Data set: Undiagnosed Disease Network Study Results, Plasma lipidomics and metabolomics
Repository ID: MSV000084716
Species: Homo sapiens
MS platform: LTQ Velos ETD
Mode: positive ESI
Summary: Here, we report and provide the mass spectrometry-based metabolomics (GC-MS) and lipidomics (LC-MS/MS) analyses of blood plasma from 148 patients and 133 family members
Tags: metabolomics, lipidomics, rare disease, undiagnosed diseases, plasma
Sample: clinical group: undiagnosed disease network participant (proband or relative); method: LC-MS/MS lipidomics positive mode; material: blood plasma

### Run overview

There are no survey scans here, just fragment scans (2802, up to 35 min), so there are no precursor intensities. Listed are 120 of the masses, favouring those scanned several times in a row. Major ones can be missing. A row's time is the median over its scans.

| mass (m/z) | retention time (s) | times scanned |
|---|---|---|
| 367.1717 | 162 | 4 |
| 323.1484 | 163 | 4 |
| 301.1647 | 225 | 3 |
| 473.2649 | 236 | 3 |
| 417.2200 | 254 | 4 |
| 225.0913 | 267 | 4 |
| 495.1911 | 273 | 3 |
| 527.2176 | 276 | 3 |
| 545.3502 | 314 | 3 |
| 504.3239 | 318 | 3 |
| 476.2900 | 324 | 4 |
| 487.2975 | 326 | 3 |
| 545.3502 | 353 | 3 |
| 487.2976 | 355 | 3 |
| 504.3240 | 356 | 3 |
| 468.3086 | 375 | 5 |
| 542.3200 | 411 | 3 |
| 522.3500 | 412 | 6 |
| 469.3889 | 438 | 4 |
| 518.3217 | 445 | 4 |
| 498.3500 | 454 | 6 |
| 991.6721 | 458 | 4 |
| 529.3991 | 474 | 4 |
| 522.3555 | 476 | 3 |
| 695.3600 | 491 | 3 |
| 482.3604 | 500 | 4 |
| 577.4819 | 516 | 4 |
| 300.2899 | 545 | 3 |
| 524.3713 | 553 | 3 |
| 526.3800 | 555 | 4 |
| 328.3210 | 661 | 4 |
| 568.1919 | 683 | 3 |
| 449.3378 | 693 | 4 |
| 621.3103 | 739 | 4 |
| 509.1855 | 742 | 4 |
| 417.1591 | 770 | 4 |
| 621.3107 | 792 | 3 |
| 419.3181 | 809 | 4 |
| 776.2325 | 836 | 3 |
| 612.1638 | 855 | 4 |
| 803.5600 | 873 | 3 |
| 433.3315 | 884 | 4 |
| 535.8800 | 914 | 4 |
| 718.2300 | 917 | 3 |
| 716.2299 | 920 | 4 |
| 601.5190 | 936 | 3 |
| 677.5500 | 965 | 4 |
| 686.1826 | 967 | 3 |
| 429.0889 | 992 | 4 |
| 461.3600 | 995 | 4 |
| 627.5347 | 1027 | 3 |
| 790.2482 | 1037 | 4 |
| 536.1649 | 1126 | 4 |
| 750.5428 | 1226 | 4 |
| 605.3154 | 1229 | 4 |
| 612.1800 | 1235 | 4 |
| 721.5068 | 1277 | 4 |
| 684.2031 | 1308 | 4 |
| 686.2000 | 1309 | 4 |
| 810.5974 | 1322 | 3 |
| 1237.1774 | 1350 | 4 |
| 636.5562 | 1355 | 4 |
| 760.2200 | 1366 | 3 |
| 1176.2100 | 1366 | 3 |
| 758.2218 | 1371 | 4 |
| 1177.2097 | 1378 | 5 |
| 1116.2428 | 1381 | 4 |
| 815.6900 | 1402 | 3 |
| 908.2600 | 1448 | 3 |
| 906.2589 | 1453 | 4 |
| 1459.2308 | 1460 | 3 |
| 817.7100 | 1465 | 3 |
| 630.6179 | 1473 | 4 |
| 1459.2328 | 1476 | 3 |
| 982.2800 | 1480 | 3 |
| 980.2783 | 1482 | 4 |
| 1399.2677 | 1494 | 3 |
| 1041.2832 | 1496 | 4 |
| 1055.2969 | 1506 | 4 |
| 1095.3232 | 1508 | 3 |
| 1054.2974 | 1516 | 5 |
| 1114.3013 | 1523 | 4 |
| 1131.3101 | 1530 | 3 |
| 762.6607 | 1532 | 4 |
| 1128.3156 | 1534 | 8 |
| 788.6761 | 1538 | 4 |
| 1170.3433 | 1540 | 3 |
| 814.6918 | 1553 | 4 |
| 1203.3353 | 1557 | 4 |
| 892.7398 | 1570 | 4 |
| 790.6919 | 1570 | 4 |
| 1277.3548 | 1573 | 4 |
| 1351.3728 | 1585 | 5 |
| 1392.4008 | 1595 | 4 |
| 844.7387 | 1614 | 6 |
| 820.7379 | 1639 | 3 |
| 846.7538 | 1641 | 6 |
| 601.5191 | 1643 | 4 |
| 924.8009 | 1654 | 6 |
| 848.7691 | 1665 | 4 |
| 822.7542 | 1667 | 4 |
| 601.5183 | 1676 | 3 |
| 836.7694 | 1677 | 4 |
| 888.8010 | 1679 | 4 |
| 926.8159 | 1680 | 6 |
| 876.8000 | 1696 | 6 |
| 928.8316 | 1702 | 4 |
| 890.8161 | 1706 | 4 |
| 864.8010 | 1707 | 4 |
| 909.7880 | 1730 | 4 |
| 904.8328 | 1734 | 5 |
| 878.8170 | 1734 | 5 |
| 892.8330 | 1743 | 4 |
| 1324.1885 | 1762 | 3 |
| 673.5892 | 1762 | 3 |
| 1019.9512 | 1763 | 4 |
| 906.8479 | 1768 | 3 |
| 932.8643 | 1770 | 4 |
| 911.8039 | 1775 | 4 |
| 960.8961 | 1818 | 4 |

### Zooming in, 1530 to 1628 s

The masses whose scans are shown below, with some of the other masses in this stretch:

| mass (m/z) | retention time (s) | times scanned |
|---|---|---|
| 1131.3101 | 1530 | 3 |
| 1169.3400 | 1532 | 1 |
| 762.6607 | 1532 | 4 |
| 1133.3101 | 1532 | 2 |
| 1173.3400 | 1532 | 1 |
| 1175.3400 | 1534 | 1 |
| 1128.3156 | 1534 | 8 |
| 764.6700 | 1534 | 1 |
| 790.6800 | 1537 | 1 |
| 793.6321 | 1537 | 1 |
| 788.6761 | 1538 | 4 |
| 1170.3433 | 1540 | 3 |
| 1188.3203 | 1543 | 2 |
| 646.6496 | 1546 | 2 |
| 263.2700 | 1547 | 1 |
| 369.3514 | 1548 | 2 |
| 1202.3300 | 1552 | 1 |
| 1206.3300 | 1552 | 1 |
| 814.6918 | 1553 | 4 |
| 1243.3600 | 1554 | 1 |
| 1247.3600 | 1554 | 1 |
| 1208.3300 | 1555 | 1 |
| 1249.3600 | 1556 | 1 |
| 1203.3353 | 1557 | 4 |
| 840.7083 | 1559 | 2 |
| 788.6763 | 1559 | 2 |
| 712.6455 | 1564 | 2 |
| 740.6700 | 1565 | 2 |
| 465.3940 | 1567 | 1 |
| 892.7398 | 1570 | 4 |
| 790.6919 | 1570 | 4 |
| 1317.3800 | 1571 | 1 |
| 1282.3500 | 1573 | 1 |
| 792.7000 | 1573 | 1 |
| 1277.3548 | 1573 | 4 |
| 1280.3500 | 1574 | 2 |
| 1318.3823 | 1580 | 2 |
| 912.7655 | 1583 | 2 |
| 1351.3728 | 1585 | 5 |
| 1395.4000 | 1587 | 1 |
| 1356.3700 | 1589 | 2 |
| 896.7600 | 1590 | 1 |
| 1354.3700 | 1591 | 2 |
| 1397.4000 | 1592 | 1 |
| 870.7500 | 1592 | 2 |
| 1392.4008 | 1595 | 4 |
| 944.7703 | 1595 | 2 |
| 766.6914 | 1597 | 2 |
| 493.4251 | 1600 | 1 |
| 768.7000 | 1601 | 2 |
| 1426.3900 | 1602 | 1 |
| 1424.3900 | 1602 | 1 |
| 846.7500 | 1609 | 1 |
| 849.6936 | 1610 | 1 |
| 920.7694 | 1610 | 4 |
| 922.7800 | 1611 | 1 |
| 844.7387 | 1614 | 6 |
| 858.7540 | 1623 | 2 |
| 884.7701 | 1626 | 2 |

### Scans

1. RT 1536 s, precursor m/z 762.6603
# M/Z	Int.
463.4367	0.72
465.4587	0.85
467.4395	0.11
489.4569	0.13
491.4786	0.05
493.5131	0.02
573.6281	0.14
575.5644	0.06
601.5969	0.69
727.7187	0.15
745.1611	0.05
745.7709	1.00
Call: Best ion formula, uncertain: C47H88NO6+. This scan alone may not settle the call. Much of the strong signal is not assigned to this ion.

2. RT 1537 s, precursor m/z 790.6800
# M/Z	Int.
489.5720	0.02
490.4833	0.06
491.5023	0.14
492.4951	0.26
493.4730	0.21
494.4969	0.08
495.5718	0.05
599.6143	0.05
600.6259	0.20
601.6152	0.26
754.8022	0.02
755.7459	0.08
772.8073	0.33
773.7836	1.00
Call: Best ion formula, uncertain: C49H90NO6+. The selected precursor is its M+2 isotope peak.

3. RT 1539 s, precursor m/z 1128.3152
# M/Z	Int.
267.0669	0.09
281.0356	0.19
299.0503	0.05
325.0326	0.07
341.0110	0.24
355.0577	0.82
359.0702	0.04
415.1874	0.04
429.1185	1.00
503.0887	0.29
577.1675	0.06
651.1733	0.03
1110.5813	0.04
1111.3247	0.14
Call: Reads as siloxane background ion. This scan alone may not settle the call. (p = 0.93)

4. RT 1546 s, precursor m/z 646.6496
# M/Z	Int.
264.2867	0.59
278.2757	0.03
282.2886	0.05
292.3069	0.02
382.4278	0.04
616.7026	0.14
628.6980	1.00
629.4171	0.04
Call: Composition C43H84NO2+; not identified further. This scan alone may not settle the call. Much of the strong signal is not assigned to this ion.

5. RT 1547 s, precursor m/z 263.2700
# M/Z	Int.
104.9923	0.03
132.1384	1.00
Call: Best ion formula, uncertain: C14H35N2O2+. (p = 0.74).
Annotated peaks:
132.1384 C7H18NO+

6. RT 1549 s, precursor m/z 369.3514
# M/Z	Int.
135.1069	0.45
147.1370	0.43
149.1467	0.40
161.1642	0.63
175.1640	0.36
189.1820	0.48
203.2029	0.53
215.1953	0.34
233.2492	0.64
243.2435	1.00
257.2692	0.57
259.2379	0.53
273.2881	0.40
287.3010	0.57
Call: Best ion formula, uncertain: C27H45+. This scan alone may not settle the call. Much of the strong signal is not assigned to this ion.

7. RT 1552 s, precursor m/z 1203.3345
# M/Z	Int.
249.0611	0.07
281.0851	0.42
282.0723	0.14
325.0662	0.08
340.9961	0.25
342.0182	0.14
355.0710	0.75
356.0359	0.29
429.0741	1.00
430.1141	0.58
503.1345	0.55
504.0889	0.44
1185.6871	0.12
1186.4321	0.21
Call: Reads as siloxane background ion. This scan alone may not settle the call. (p = 0.93)

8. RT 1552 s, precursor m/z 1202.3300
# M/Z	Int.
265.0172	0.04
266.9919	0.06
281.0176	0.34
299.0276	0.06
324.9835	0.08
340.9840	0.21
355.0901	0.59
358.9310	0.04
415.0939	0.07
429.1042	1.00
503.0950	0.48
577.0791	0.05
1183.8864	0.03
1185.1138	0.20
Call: Reads as siloxane background ion. This scan alone may not settle the call. (p = 0.93)

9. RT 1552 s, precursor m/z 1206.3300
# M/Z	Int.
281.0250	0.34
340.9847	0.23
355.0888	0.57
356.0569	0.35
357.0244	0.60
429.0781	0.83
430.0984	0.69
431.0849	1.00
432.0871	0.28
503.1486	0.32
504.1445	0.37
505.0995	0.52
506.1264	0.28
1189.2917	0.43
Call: Reads as siloxane background ion. This scan alone may not settle the call. (p = 0.93)

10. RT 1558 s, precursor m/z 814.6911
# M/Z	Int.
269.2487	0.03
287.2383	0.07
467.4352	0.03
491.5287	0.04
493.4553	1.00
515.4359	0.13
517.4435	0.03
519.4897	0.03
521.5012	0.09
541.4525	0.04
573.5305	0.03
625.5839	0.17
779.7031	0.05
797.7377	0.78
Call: Best ion formula, uncertain: C51H92NO6+. Much of the strong signal is not assigned to this ion.

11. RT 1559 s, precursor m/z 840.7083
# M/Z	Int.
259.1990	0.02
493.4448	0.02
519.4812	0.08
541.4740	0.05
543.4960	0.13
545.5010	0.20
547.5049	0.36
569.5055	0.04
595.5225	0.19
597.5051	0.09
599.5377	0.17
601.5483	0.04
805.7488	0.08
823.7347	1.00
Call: Composition C53H94NO6+; not identified further. This scan alone may not settle the call.

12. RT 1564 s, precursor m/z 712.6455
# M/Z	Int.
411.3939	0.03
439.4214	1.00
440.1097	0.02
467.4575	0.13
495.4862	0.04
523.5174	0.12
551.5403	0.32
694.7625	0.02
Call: Composition C43H86NO6+; not identified further. This scan alone may not settle the call.

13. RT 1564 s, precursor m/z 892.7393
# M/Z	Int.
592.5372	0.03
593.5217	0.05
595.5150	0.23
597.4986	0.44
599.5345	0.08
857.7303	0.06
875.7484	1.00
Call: Best ion formula, uncertain: C57H98NO6+. This scan alone may not settle the call. Much of the strong signal is not assigned to this ion.

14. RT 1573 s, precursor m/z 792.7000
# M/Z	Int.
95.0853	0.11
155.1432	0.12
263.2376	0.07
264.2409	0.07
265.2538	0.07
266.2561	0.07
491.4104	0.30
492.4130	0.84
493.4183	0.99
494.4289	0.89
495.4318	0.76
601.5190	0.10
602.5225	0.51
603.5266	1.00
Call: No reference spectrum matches. Formula: undetermined. Low-mass fragments fit 155.1432 C10H19O+, 95.0853 C7H11+.

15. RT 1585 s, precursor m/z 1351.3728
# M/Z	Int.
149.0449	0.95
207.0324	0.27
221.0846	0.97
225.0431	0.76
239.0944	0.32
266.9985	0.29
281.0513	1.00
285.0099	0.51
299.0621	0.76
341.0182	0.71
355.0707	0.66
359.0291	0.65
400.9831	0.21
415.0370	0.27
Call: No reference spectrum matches. Formula: undetermined. Low-mass fragments fit 149.0449 C5H9O5+.

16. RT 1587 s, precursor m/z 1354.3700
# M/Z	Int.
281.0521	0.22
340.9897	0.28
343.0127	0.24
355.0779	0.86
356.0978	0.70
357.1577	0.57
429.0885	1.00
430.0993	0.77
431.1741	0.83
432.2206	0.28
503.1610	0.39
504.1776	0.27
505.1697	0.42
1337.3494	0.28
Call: Reads as siloxane background ion. This scan alone may not settle the call. (p = 0.93)

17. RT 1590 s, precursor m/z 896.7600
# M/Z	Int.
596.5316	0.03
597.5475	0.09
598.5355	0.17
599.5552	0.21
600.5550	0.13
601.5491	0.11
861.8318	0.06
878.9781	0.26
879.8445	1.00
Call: Best ion formula, uncertain: C57H100NO6+. The selected precursor is its M+2 isotope peak.

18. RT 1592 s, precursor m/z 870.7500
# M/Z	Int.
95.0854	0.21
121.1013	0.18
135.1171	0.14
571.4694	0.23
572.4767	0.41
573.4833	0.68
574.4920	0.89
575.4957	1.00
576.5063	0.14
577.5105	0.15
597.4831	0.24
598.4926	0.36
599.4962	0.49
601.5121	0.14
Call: Best ion formula, uncertain: C55H100NO6+. This scan alone may not settle the call.

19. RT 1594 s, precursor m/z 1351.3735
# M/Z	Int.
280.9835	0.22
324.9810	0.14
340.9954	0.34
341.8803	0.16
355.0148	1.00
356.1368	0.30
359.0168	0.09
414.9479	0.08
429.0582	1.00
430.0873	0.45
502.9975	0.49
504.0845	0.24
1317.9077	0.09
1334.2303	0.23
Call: Reads as siloxane background ion. This scan alone may not settle the call. (p = 0.93)

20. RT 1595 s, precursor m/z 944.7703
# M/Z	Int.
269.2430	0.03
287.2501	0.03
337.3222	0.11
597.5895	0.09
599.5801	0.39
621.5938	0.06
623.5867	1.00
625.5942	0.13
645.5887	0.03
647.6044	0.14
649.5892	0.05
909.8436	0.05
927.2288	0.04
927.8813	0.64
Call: Best ion formula, uncertain: C61H102NO6+.

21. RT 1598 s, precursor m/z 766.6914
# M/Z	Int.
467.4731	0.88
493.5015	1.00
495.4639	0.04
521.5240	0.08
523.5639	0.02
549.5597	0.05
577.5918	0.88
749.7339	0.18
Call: Best ion formula, uncertain: C47H92NO6+. This scan alone may not settle the call.

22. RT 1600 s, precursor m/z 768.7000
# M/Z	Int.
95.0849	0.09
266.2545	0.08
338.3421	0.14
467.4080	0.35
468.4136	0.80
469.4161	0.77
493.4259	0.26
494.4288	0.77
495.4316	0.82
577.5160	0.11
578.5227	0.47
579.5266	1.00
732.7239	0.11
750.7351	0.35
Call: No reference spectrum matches. Formula: undetermined. Mass differences fit HCl to 732.7239.

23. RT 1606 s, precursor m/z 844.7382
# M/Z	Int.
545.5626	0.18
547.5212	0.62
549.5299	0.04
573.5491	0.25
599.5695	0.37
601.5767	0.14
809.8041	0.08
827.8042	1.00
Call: Composition C53H98NO6+; not identified further. This scan alone may not settle the call.

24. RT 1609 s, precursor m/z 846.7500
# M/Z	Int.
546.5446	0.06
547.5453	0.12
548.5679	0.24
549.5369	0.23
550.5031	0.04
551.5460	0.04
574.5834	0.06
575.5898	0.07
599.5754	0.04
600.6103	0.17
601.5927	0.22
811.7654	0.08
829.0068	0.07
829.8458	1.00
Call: Best ion formula, uncertain: C53H100NO6+. This scan alone may not settle the call. Much of the strong signal is not assigned to this ion.

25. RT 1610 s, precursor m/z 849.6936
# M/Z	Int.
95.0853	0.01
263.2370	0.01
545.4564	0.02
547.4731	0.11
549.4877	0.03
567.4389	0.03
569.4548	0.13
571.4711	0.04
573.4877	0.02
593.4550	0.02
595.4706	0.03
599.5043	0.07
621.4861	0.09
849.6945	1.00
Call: Best ion formula, uncertain: C53H94NaO6+.
Annotated peaks:
95.0853 C7H11+
263.2370 C18H31O+
545.4564 C35H61O4+
547.4731 C35H63O4+
549.4877 C35H65O4+
567.4389 C35H60NaO4+
593.4550 C37H62NaO4+
599.5043 C39H67O4+
621.4861 C39H66NaO4+
849.6945 C53H94NaO6+ (precursor)

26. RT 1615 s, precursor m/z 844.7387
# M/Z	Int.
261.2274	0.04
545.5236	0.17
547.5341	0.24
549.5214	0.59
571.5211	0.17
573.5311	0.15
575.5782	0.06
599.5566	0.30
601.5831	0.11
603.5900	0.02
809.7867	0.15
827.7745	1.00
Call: Composition C53H98NO6+; not identified further. This scan alone may not settle the call.

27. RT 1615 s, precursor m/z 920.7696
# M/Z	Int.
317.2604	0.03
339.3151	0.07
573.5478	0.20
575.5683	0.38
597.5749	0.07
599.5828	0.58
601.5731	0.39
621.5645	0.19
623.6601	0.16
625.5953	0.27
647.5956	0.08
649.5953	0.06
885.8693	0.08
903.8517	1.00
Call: Best ion formula, uncertain: C59H102NO6+.

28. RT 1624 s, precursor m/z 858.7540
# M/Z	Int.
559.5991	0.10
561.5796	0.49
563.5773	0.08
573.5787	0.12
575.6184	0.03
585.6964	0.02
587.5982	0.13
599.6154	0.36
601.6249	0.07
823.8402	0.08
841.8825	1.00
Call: Best ion formula, uncertain: C54H100NO6+.

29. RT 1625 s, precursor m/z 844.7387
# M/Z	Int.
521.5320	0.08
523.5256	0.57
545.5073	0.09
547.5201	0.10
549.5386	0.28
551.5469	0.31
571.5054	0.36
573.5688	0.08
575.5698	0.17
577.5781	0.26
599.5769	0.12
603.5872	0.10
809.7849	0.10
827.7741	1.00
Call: Best ion formula, uncertain: C53H98NO6+.

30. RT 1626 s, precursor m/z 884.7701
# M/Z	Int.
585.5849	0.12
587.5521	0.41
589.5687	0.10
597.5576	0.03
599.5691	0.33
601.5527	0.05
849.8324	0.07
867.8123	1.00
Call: Best ion formula, uncertain: C56H102NO6+. Much of the strong signal is not assigned to this ion.

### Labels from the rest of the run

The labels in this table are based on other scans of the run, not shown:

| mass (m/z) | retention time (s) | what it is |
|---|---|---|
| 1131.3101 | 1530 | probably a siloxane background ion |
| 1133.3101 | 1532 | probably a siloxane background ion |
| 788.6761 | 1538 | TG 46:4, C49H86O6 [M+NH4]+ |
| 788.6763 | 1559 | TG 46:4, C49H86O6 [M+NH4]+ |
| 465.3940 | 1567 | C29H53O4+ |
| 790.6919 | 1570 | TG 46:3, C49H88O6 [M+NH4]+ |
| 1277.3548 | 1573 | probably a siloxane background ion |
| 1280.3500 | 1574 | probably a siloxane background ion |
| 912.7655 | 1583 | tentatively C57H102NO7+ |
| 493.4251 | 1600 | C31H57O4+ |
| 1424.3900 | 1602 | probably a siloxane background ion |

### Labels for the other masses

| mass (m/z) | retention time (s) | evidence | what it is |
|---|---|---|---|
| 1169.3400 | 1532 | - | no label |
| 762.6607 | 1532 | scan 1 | tentatively C47H88NO6+ (the spectrum may be mixed) |
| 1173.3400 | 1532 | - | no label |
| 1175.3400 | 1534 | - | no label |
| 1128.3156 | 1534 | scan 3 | probably a siloxane background ion |
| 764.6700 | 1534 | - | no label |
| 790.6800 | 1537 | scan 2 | perhaps an isotope peak of C49H90NO6+ |
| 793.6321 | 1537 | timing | probably [M+Na]+ of the molecule that gives 788.6761 (TG 46:4) |
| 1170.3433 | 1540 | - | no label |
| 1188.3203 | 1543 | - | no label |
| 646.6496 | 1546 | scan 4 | probably C43H84NO2+ (the spectrum may be mixed) |
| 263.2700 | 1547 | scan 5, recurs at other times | tentatively C14H35N2O2+ (perhaps background, or a peak's tail) |
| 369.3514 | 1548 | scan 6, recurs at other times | tentatively C27H45+ (the spectrum may be mixed) (perhaps background, or a peak's tail) |
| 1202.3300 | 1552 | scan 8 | probably a siloxane background ion |
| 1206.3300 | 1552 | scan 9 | probably a siloxane background ion |
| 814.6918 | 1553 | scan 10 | tentatively C51H92NO6+ (the spectrum may be mixed) |
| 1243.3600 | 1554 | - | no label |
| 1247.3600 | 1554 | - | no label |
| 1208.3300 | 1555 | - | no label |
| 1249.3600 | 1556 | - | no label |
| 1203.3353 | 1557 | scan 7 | probably a siloxane background ion |
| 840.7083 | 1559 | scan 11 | probably C53H94NO6+ |
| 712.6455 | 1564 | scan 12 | probably C43H86NO6+ |
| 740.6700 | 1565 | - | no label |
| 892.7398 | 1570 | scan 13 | tentatively C57H98NO6+ (the spectrum may be mixed) |
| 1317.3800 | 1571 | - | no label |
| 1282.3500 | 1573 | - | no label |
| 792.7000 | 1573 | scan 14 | no label |
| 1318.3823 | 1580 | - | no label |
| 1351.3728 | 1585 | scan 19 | probably a siloxane background ion |
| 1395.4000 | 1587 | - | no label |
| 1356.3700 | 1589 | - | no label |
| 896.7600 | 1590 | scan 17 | perhaps an isotope peak of C57H100NO6+ |
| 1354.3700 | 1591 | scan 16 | probably a siloxane background ion |
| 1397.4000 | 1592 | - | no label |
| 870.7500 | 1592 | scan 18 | tentatively C55H100NO6+ |
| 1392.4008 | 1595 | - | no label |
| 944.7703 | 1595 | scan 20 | tentatively C61H102NO6+ |
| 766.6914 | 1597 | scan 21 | tentatively C47H92NO6+ |
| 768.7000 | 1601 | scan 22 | no label |
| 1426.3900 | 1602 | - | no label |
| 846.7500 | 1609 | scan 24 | tentatively C53H100NO6+ (the spectrum may be mixed) |
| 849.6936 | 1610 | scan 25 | tentatively C53H94NaO6+ |
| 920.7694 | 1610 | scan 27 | tentatively C59H102NO6+ |
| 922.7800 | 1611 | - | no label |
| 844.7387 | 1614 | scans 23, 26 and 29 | probably C53H98NO6+ |
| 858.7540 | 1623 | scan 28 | tentatively C54H100NO6+ |
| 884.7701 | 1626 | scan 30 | tentatively C56H102NO6+ (the spectrum may be mixed) |

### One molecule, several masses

- At 1538 s, 2 masses probably come from one molecule, TG 46:4 (C49H86O6): 788.6761 [M+NH4]+ and 793.6321 [M+Na]+.